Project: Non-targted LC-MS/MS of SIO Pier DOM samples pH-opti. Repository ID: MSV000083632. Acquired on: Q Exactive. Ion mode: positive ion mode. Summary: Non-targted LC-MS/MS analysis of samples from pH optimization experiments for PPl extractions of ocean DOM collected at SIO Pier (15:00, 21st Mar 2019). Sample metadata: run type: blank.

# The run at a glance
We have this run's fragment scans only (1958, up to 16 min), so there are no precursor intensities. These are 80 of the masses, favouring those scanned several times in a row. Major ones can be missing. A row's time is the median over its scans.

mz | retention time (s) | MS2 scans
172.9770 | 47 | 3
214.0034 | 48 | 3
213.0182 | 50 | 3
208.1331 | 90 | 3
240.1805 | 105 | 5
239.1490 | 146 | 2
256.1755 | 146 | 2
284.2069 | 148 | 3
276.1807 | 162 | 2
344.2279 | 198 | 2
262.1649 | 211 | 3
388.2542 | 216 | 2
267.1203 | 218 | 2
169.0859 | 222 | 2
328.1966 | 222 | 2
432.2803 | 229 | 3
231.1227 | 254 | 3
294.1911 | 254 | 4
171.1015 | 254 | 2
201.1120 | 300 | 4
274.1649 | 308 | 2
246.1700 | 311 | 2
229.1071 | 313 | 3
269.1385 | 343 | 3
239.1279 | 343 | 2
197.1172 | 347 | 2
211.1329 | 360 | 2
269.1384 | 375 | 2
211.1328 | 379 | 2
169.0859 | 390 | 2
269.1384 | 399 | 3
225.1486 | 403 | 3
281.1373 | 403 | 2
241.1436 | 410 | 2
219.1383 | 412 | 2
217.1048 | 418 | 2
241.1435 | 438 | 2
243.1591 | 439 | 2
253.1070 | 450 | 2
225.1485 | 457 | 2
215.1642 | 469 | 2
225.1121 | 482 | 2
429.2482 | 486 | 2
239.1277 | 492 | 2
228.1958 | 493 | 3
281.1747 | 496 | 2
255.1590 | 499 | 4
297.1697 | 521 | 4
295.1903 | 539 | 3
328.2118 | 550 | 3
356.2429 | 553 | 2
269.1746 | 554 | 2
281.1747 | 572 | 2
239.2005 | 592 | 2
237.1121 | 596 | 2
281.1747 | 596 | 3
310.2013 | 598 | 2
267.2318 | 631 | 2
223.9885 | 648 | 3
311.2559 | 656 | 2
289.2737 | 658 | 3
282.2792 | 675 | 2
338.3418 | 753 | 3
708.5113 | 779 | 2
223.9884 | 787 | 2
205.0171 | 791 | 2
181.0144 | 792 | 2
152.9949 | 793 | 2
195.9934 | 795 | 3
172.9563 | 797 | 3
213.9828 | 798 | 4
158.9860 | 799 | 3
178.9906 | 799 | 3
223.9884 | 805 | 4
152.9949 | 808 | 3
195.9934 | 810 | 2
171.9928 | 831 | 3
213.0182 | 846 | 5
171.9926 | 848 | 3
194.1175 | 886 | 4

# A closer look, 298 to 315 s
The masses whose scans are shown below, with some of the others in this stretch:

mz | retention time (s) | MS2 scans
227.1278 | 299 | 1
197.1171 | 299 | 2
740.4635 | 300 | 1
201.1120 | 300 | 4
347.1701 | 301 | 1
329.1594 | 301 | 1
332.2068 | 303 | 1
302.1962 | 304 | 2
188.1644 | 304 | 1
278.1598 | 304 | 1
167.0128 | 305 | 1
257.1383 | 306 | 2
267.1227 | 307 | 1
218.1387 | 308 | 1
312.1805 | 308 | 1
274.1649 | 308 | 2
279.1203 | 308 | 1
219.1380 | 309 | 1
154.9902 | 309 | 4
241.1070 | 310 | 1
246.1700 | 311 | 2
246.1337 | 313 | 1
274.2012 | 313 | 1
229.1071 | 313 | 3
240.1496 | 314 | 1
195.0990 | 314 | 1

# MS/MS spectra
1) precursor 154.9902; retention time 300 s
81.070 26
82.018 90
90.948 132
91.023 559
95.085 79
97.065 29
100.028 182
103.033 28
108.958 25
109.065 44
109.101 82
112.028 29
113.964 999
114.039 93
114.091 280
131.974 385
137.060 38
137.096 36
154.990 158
Likely iron adduct ion: FeC4H7N2O+. This scan alone may not settle the call.

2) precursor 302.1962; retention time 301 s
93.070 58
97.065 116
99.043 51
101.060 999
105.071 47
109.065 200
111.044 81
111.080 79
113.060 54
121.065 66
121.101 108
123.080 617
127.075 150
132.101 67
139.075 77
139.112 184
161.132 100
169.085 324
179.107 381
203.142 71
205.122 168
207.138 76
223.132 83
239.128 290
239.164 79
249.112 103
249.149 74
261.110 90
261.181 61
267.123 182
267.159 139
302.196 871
Ion C15H28NO5+, likely [M+NH4]+ of C15H24O5; structure open.
Assigned peaks:
  302.196: C15H28NO5+ precursor
  267.159: C15H23O4+ (H2O + NH3 lost)
  249.149: C15H21O3+ (2 H2O + NH3 lost)
  239.164: C14H23O3+ (CH5NO2 lost)
  239.128: C13H19O4+
  207.138: C13H19O2+
  205.122: C13H17O2+
  203.142: C14H19O+
  169.085: C9H13O3+
  161.132: C12H17+
  139.112: C9H15O+
  139.075: C8H11O2+
  127.075: C7H11O2+
  123.080: C8H11O+
  121.101: C9H13+
  121.065: C8H9O+
  113.060: C6H9O2+
  111.080: C7H11O+
  111.044: C6H7O2+
  109.065: C7H9O+
  101.060: C5H9O2+
  99.043: C5H7O2+
  97.065: C6H9O+
  93.070: C7H9+

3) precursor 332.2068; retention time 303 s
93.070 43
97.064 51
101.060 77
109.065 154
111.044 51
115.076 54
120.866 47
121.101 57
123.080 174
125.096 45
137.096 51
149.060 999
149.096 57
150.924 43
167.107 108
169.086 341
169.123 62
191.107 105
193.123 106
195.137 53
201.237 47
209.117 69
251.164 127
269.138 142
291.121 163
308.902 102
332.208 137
Best ion formula, uncertain: C16H30NO6+. The call may need more than this one scan.
Assigned peaks:
  332.208: C16H30NO6+ precursor
  269.138: C14H21O5+
  251.164: C15H23O3+
  195.137: C12H19O2+
  169.123: C10H17O2+
  169.086: C9H13O3+
  167.107: C10H15O2+
  149.096: C10H13O+
  149.060: C9H9O2+
  137.096: C9H13O+
  125.096: C8H13O+
  123.080: C8H11O+
  121.101: C9H13+
  115.076: C6H11O2+
  111.044: C6H7O2+
  109.065: C7H9O+
  101.060: C5H9O2+
  97.064: C6H9O+
  93.070: C7H9+

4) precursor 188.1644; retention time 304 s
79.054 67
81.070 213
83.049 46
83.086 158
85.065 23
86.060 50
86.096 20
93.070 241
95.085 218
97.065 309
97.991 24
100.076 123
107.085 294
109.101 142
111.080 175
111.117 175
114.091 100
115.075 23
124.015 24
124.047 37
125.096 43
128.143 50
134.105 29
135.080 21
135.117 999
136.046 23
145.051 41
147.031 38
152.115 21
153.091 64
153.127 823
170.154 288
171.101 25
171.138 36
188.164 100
Ion formula C10H22NO2+; adduct and structure open.
Assigned peaks:
  188.164: C10H22NO2+ precursor
  170.154: C10H20NO+ (H2O lost)
  153.127: C10H17O+ (H2O + NH3 lost)
  135.117: C10H15+ (2 H2O + NH3 lost)
  128.143: C8H18N+ (C2H4O2 lost)
  125.096: C8H13O+
  114.091: C6H12NO+ (C4H10O lost)
  111.117: C8H15+ (C2H7NO2 lost)
  111.080: C7H11O+
  109.101: C8H13+
  107.085: C8H11+
  100.076: C5H10NO+ (C5H12O lost)
  97.065: C6H9O+
  95.085: C7H11+
  93.070: C7H9+
  86.060: C4H8NO+
  83.086: C6H11+
  83.049: C5H7O+
  81.070: C6H9+
  79.054: C6H7+

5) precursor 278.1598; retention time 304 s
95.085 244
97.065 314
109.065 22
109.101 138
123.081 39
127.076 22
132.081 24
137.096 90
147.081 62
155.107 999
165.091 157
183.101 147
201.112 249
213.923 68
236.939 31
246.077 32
Best ion formula, uncertain: C12H24NO6+.
Assigned peaks:
  201.112: C10H17O4+ (C2H7NO2 lost)
  183.101: C10H15O3+
  165.091: C10H13O2+
  155.107: C9H15O2+
  147.081: C10H11O+
  137.096: C9H13O+
  109.101: C8H13+
  97.065: C6H9O+
  95.085: C7H11+

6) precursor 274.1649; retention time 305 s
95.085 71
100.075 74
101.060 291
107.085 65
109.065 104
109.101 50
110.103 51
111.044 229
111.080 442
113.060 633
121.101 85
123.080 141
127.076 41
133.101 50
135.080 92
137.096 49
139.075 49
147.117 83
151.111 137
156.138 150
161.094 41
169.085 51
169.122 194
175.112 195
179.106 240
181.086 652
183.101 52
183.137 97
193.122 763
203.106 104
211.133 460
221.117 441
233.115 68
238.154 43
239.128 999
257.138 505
Ion formula C13H24NO5+; adduct and structure open.
Assigned peaks:
  257.138: C13H21O5+ (NH3 lost)
  239.128: C13H19O4+ (H2O + NH3 lost)
  221.117: C13H17O3+ (2 H2O + NH3 lost)
  211.133: C12H19O3+ (CH5NO2 lost)
  203.106: C13H15O2+
  193.122: C12H17O2+
  183.137: C11H19O2+ (C2H5NO3 lost)
  183.101: C10H15O3+ (C3H9NO2 lost)
  181.086: C10H13O3+
  179.106: C11H15O2+
  175.112: C12H15O+
  169.122: C10H17O2+
  156.138: C9H18NO+
  151.111: C10H15O+
  147.117: C11H15+
  139.075: C8H11O2+
  137.096: C9H13O+
  135.080: C9H11O+
  133.101: C10H13+
  127.076: C7H11O2+
  123.080: C8H11O+
  121.101: C9H13+
  113.060: C6H9O2+
  111.080: C7H11O+
  111.044: C6H7O2+
  109.101: C8H13+
  109.065: C7H9O+
  107.085: C8H11+
  101.060: C5H9O2+
  95.085: C7H11+

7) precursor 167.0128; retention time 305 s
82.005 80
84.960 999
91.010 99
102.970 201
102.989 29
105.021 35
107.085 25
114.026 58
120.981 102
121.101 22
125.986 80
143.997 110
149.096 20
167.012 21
Reads as inorganic or metal-containing ion.

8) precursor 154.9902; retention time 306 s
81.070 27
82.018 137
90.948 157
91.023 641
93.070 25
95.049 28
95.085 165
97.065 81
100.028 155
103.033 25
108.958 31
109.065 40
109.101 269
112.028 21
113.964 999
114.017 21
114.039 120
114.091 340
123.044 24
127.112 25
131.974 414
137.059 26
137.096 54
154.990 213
Likely iron adduct ion: FeC4H7N2O+. This scan alone may not settle the call.

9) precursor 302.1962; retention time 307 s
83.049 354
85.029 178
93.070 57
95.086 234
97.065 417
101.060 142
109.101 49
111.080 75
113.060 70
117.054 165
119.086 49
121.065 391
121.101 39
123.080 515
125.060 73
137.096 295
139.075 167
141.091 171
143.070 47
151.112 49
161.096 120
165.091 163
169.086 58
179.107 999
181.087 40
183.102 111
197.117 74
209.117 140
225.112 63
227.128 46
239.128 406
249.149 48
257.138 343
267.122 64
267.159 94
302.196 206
Ion C15H28NO5+, likely [M+NH4]+ of C15H24O5; structure open.
Assigned peaks:
  302.196: C15H28NO5+ precursor
  267.159: C15H23O4+ (H2O + NH3 lost)
  257.138: C13H21O5+ (C2H7N lost)
  249.149: C15H21O3+ (2 H2O + NH3 lost)
  239.128: C13H19O4+
  227.128: C12H19O4+ (C3H9NO lost)
  225.112: C12H17O4+
  209.117: C12H17O3+
  197.117: C11H17O3+
  183.102: C10H15O3+
  169.086: C9H13O3+
  165.091: C10H13O2+
  161.096: C11H13O+
  151.112: C10H15O+
  143.070: C7H11O3+
  141.091: C8H13O2+
  139.075: C8H11O2+
  137.096: C9H13O+
  125.060: C7H9O2+
  123.080: C8H11O+
  121.065: C8H9O+
  119.086: C9H11+
  117.054: C5H9O3+
  113.060: C6H9O2+
  111.080: C7H11O+
  109.101: C8H13+
  101.060: C5H9O2+
  97.065: C6H9O+
  95.086: C7H11+
  93.070: C7H9+
  85.029: C4H5O2+
  83.049: C5H7O+

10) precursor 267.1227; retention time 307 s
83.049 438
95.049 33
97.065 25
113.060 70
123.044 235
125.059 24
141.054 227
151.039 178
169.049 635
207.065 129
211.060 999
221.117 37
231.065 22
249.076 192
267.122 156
Ion formula C14H19O5+; adduct and structure open.
Assigned peaks:
  267.122: C14H19O5+ precursor
  211.060: C10H11O5+ (C4H8 lost)
  207.065: C11H11O4+ (C3H8O lost)
  169.049: C8H9O4+ (C6H10O lost)
  151.039: C8H7O3+
  141.054: C7H9O3+
  123.044: C7H7O2+
  113.060: C6H9O2+
  83.049: C5H7O+

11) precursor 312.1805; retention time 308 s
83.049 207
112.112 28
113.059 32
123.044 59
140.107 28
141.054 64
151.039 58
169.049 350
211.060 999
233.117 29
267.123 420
Best ion formula, uncertain: C16H26NO5+.
Assigned peaks:
  267.123: C14H19O5+ (C2H7N lost)
  211.060: C10H11O5+
  169.049: C8H9O4+
  151.039: C8H7O3+
  141.054: C7H9O3+
  123.044: C7H7O2+
  83.049: C5H7O+

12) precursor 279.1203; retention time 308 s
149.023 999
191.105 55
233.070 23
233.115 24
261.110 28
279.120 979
Ion formula C13H20NaO5+; adduct and structure open. This ion alone may not settle the call.
Assigned peaks:
  279.120: C13H20NaO5+ precursor
  191.105: C10H16NaO2+ (C3H4O3 lost)
  149.023: C8H5O3+

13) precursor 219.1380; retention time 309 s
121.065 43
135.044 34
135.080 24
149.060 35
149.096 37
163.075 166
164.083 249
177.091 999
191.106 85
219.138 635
Ion formula C14H19O2+; adduct and structure open.
Assigned peaks:
  219.138: C14H19O2+ precursor
  191.106: C12H15O2+ (C2H4 lost)
  177.091: C11H13O2+ (C3H6 lost)
  164.083: C10H12O2+•
  163.075: C10H11O2+ (C4H8 lost)
  121.065: C8H9O+ (C6H10O lost)
Possible structures for C14H18O2 [M+H]+ (probability):
  2,2,7,7-tetramethyl-3,6-dihydrofuro[3,2-g][1]benzofuran, CC1(C)Cc2ccc3c(c2O1)OC(C)(C)C3 0.06
  3,8-dimethyl-2,3,4,7,8,9-hexahydropyrano[2,3-g]chromene, CC1COc2cc3c(cc2C1)OCC(C)C3 0.05
  2,2-dimethyl-7-(2-methylprop-2-enoxy)-3H-1-benzofuran, C=C(C)COc1cccc2c1OC(C)(C)C2 0.04
  other 0.85

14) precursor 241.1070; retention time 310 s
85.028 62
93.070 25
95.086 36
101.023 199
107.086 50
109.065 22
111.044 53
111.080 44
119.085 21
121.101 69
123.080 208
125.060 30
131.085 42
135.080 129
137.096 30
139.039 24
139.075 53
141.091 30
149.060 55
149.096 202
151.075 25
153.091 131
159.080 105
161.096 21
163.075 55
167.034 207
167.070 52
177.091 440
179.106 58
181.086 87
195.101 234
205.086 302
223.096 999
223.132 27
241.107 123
Ion C12H17O5+, likely [M+H]+ of C12H16O5; structure open.
Assigned peaks:
  241.107: C12H17O5+ precursor
  223.096: C12H15O4+ (H2O lost)
  205.086: C12H13O3+ (2 H2O lost)
  195.101: C11H15O3+ (CH2O2 lost)
  181.086: C10H13O3+ (C2H4O2 lost)
  179.106: C11H15O2+ (CH2O3 lost)
  177.091: C11H13O2+ (CH2O2 + H2O lost)
  167.070: C9H11O3+ (C3H6O2 lost)
  167.034: C8H7O4+ (C4H10O lost)
  163.075: C10H11O2+ (C2H6O3 lost)
  159.080: C11H11O+
  153.091: C9H13O2+ (C3H4O3 lost)
  149.096: C10H13O+ (C2H4O4 lost)
  149.060: C9H9O2+ (C3H8O3 lost)
  139.075: C8H11O2+
  135.080: C9H11O+
  131.085: C10H11+
  123.080: C8H11O+
  121.101: C9H13+
  111.080: C7H11O+
  111.044: C6H7O2+
  107.086: C8H11+
  101.023: C4H5O3+
  85.028: C4H5O2+

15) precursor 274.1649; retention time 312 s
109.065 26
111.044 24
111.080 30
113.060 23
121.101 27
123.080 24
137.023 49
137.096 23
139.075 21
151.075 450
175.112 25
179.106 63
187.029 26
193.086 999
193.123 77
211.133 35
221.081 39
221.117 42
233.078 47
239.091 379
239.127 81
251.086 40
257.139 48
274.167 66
Ion C13H24NO5+, likely [M+NH4]+ of C13H20O5; structure open.
Assigned peaks:
  274.167: C13H24NO5+ precursor
  257.139: C13H21O5+ (NH3 lost)
  239.127: C13H19O4+ (H2O + NH3 lost)
  221.117: C13H17O3+ (2 H2O + NH3 lost)
  193.123: C12H17O2+
  193.086: C11H13O3+
  179.106: C11H15O2+
  137.023: C7H5O3+

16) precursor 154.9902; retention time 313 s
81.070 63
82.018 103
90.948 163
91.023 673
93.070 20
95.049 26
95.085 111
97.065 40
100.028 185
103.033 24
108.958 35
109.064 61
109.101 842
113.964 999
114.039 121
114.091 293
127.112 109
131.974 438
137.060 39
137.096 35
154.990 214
Likely iron adduct ion: FeC4H7N2O+. This scan alone may not settle the call.

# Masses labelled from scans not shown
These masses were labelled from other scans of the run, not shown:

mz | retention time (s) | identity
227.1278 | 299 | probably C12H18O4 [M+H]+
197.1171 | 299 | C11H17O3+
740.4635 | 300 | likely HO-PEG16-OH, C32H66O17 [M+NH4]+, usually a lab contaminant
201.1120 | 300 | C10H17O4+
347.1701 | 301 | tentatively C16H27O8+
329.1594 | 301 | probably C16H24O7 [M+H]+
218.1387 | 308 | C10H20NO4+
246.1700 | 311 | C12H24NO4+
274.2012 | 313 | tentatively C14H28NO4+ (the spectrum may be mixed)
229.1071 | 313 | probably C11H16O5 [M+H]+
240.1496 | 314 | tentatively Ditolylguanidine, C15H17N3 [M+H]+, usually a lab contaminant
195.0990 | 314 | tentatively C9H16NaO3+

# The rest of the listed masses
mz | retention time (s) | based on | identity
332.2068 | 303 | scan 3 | tentatively C16H30NO6+
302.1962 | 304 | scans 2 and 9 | probably C15H24O5 [M+NH4]+
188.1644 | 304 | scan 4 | C10H22NO2+
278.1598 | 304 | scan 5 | tentatively C12H24NO6+
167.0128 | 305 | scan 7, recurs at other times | probably an inorganic or metal-containing ion (perhaps background, or a peak's tail)
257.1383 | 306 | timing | probably [M+H]+ of the molecule that gives 274.1649 (C13H20O5)
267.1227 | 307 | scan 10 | C14H19O5+
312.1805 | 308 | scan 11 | tentatively C16H26NO5+
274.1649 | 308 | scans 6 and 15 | probably C13H20O5 [M+NH4]+
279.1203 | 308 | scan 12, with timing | probably [M+Na]+ of the molecule that gives 274.1649 (C13H20O5)
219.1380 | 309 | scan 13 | C14H19O2+
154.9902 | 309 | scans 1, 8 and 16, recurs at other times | probably an iron adduct ion (perhaps background, or a peak's tail)
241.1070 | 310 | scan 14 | probably C12H16O5 [M+H]+
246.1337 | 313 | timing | probably [M+NH4]+ of the molecule that gives 229.1071 (C11H16O5)

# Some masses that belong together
- At 308 s, 3 masses probably come from one molecule, C13H20O5: 274.1649 [M+NH4]+, 257.1383 [M+H]+ and 279.1203 [M+Na]+.
- At 313 s, 2 masses probably come from one molecule, C11H16O5: 229.1071 [M+H]+ and 246.1337 [M+NH4]+.